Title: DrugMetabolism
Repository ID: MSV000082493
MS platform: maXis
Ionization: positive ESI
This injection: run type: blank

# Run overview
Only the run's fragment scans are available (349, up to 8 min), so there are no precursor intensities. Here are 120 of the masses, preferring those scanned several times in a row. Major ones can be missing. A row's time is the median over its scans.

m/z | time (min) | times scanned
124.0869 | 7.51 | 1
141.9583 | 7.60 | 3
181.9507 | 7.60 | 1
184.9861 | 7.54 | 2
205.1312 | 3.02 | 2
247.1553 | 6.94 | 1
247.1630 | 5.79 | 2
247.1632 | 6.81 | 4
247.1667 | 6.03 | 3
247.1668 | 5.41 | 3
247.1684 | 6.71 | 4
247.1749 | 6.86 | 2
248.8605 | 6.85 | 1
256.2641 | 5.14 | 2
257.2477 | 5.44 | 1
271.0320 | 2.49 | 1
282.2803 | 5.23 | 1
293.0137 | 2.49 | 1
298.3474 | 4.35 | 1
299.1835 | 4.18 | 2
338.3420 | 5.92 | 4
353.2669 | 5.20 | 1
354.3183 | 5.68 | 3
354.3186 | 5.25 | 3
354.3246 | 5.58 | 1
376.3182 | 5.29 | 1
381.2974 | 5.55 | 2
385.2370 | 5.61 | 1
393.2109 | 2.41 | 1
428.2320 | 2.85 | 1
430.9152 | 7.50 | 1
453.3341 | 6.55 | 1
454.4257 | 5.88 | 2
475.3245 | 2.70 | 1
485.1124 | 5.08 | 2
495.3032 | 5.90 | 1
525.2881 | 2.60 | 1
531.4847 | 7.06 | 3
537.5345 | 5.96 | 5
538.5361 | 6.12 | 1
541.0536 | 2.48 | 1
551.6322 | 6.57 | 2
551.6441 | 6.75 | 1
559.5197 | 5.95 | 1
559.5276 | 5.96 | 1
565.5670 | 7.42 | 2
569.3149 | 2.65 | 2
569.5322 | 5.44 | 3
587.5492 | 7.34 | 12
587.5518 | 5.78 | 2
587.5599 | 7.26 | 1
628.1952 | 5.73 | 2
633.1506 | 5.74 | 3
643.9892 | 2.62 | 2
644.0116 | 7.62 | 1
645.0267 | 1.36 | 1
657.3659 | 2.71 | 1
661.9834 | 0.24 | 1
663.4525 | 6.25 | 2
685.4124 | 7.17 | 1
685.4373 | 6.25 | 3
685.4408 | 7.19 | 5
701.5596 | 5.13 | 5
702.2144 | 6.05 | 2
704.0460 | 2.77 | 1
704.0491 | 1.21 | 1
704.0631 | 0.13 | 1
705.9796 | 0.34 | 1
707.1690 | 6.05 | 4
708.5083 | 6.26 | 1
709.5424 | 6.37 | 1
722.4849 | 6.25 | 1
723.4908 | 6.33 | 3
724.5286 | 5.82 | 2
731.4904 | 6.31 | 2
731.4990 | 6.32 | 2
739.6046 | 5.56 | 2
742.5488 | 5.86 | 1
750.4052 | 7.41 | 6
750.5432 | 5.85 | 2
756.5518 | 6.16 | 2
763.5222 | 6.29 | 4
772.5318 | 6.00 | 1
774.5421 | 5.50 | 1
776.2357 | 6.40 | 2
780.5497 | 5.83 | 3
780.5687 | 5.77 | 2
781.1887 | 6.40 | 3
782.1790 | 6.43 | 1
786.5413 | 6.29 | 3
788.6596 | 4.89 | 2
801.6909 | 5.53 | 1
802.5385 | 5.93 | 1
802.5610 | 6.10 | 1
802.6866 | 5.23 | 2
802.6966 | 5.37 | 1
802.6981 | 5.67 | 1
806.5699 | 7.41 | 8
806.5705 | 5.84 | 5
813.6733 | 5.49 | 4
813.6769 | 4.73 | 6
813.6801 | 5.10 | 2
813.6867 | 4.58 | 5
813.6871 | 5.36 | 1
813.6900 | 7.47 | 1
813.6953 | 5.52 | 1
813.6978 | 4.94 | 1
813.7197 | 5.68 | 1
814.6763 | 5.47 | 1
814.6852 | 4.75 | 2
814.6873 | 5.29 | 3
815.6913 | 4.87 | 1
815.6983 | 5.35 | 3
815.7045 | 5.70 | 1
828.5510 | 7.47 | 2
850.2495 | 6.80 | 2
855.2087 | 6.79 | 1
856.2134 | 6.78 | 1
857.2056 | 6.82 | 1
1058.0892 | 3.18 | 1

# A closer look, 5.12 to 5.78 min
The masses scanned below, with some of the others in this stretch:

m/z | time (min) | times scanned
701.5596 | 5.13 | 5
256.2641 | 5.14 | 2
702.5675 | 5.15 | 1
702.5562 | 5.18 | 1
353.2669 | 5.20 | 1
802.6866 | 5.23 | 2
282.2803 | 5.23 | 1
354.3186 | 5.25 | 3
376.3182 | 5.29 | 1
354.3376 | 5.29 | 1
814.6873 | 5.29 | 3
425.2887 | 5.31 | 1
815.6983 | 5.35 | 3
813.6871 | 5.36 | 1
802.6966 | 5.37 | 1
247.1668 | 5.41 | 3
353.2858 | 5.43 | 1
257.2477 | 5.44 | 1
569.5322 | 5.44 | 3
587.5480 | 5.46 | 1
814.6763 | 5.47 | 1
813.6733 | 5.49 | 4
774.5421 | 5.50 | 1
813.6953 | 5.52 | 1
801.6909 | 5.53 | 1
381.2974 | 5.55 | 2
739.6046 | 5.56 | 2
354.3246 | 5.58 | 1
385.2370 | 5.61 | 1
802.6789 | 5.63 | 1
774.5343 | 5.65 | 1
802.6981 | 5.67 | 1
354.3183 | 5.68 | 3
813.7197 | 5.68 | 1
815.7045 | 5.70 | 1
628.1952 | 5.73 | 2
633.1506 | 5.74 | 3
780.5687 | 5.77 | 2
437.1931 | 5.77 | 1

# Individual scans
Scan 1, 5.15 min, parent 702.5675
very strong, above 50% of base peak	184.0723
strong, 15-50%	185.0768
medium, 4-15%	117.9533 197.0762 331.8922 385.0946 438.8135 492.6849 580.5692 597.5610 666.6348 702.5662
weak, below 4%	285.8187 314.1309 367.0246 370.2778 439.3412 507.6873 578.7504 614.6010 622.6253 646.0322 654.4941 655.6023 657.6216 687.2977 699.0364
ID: Tentatively the lipid SM 34:2;O2 (C39H77N2O6P, [M+H]+). What was isolated is the M+1 isotope of that ion. (p = 0.50)

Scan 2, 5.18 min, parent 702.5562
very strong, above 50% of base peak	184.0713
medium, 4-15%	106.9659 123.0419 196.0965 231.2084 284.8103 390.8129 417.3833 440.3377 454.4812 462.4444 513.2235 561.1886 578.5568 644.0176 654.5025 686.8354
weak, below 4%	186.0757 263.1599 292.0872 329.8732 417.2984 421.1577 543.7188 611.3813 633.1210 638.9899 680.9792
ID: Tentatively the lipid SM 34:2;O2 (C39H77N2O6P, [M+H]+). What was isolated is the M+1 isotope of that ion. (p = 0.67)

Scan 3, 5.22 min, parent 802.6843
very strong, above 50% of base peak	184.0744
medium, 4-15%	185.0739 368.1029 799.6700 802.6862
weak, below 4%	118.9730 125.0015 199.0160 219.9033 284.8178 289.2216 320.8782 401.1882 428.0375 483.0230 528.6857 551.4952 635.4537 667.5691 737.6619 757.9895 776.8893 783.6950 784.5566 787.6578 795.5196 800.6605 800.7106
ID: Tentatively the lipid SM 41:1;O2 (C46H93N2O6P, [M+H]+). What was isolated is the M+1 isotope of that ion. (p = 0.68)

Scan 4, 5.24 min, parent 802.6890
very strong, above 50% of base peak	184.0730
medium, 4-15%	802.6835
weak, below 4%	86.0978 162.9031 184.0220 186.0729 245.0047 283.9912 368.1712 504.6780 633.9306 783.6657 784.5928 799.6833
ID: Best ion formula, uncertain: C46H94N2O6P+. What was isolated is the M+1 isotope of that ion. (p = 0.59)

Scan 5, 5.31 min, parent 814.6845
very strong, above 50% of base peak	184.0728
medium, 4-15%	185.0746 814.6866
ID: Tentatively the lipid SM 42:2;O2 (C47H93N2O6P, [M+H]+). What was isolated is the M+1 isotope of that ion. (p = 0.64)

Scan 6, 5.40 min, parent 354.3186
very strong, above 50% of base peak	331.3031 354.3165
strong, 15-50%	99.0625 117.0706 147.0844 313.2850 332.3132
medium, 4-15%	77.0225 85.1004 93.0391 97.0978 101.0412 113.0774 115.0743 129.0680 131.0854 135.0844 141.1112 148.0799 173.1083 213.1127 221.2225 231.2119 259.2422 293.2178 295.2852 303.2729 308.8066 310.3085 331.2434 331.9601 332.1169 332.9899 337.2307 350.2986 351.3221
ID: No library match. Formula: undetermined. Low-mass fragments fit 131.0854 C10H11+, 85.1004 C6H13+, 77.0225 C2H5O3+.

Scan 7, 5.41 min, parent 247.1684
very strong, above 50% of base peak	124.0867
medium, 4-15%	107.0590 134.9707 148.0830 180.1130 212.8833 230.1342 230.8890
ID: Best ion formula, uncertain: C12H19N6+. This scan alone may not settle the call. (p = 0.82).
Peak formulas, by exact mass:
  m/z 107.0590 C6H7N2+ (C6H12N4 lost)
  m/z 124.0867 C6H10N3+ (C6H9N3 lost)

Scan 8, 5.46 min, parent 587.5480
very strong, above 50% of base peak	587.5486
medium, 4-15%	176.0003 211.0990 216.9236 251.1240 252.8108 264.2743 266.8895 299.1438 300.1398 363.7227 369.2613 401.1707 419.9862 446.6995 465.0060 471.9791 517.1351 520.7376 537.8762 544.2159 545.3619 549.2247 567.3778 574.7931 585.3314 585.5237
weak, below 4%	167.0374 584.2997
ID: The ion is C36H72N2NaO2+. This ion alone may not settle the call.

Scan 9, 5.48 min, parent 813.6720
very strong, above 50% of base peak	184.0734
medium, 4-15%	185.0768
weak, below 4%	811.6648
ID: Probably SM 42:3;O2, C47H91N2O6P, as [M+H]+. What was isolated is the M+2 isotope of that ion. (p = 0.76)

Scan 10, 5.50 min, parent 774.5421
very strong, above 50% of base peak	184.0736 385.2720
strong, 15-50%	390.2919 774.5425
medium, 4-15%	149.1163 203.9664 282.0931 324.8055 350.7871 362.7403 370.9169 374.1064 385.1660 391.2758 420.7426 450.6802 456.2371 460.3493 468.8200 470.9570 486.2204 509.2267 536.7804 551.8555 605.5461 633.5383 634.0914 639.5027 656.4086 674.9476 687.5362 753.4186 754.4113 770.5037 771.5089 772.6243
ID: Best ion formula, uncertain: C45H77NO7P+. (p = 0.75). Class: Glycerophospholipids.
Peak formulas, by exact mass:
  m/z 149.1163 C7H17O3+
  m/z 203.9664 C5H3NO6P+
  m/z 460.3493 C25H51NO4P+
  m/z 605.5461 C39H73O4+ (C6H4NO3P lost)
  m/z 774.5425 C45H77NO7P+ precursor

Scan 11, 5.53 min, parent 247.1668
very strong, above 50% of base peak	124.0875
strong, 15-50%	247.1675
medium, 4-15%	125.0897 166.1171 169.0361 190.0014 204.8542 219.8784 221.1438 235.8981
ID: Best ion formula, uncertain: C12H19N6+. This scan alone may not settle the call. (p = 0.83).
Peak formulas, by exact mass:
  m/z 124.0875 C6H10N3+ (C6H9N3 lost)
  m/z 247.1675 C12H19N6+ precursor

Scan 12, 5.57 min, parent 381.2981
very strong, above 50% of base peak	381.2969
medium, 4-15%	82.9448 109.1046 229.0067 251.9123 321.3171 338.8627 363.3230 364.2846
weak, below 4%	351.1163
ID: The ion is C21H42NaO4+. This ion alone may not settle the call.

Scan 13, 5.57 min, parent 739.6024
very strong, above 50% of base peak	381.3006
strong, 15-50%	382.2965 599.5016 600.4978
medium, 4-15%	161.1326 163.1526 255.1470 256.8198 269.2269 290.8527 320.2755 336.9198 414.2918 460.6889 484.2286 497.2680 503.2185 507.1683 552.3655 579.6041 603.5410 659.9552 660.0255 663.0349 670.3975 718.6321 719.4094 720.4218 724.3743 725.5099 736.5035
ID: The ion is C42H84NaO8+. This scan alone may not settle the call. (p = 0.93).
Peak formulas, by exact mass:
  m/z 161.1326 C12H17+
  m/z 269.2269 C20H29+
  m/z 381.3006 C23H41O4+
  m/z 579.6041 C39H79O2+ (C3H5NaO6 lost)

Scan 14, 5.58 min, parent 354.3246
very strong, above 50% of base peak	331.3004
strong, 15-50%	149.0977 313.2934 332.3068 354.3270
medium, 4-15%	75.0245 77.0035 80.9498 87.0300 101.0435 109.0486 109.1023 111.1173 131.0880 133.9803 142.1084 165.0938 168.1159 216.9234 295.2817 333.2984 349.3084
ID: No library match. Formula: undetermined. Low-mass fragments fit 111.1173 C8H15+, 109.1023 C8H13+.

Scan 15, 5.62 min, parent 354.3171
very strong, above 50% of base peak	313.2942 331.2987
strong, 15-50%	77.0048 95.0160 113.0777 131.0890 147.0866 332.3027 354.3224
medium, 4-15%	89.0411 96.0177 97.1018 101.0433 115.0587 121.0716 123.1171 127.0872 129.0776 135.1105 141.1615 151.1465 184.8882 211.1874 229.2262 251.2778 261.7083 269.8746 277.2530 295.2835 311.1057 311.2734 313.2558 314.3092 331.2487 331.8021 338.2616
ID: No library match. Formula: undetermined. Low-mass fragments fit 141.1615 C10H21+, 123.1171 C9H15+, 97.1018 C7H13+.

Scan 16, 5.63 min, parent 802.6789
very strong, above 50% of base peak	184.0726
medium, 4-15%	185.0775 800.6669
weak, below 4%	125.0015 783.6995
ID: Tentatively the lipid SM 40:2;O2 (C45H89N2O6P, [M+NH4]+). This ion alone may not settle the call. (p = 0.51)

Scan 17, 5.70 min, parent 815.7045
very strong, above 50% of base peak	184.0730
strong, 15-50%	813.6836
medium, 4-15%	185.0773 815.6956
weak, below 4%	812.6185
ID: Tentatively the lipid SM 42:1;O2 (C47H95N2O6P, [M+H]+). This scan alone may not settle the call. (p = 0.64)

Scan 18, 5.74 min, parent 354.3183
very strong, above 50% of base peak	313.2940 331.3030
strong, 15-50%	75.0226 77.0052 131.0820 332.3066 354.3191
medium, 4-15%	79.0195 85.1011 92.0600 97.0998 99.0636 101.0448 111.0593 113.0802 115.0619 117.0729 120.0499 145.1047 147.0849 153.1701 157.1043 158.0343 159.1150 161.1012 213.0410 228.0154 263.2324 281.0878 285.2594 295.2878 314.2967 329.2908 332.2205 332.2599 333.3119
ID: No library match. Formula: undetermined. Low-mass fragments fit 113.0802 C4H9N4+, 97.0998 C7H13+, 85.1011 C6H13+.

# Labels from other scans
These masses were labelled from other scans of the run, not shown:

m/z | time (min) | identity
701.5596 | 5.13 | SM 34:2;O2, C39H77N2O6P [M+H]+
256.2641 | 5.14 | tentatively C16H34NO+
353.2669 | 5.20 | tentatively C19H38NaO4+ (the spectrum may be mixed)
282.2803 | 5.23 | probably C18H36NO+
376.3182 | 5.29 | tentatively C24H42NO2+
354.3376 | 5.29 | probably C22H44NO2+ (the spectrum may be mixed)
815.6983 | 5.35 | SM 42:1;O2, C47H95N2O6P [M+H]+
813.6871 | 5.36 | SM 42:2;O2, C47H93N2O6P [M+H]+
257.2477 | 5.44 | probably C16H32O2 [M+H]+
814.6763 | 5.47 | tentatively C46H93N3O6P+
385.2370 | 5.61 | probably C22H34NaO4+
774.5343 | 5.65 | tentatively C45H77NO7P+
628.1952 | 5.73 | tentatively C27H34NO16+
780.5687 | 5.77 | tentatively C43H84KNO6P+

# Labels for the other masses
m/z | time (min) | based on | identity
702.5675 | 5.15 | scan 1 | perhaps an isotope peak of C39H78N2O6P+
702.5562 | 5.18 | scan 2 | perhaps an isotope peak of C39H78N2O6P+
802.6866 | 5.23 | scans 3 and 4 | perhaps an isotope peak of C46H94N2O6P+
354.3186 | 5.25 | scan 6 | no label
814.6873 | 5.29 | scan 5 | perhaps an isotope peak of C47H94N2O6P+
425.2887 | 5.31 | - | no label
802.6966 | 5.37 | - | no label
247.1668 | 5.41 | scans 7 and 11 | tentatively C12H19N6+
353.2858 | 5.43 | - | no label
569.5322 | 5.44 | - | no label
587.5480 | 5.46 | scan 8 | probably C36H72N2NaO2+
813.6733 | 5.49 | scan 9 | perhaps an isotope peak of C47H92N2O6P+
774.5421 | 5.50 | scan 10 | tentatively C45H77NO7P+
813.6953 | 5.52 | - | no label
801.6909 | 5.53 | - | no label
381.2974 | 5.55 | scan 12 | probably C21H42NaO4+
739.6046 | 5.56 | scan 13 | probably C42H84NaO8+
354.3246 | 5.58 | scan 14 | no label
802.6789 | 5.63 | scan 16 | tentatively SM 40:2;O2, C45H89N2O6P [M+NH4]+
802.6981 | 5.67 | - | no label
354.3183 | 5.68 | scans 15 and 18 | no label
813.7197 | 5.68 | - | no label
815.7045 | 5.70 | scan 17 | tentatively SM 42:1;O2, C47H95N2O6P [M+H]+
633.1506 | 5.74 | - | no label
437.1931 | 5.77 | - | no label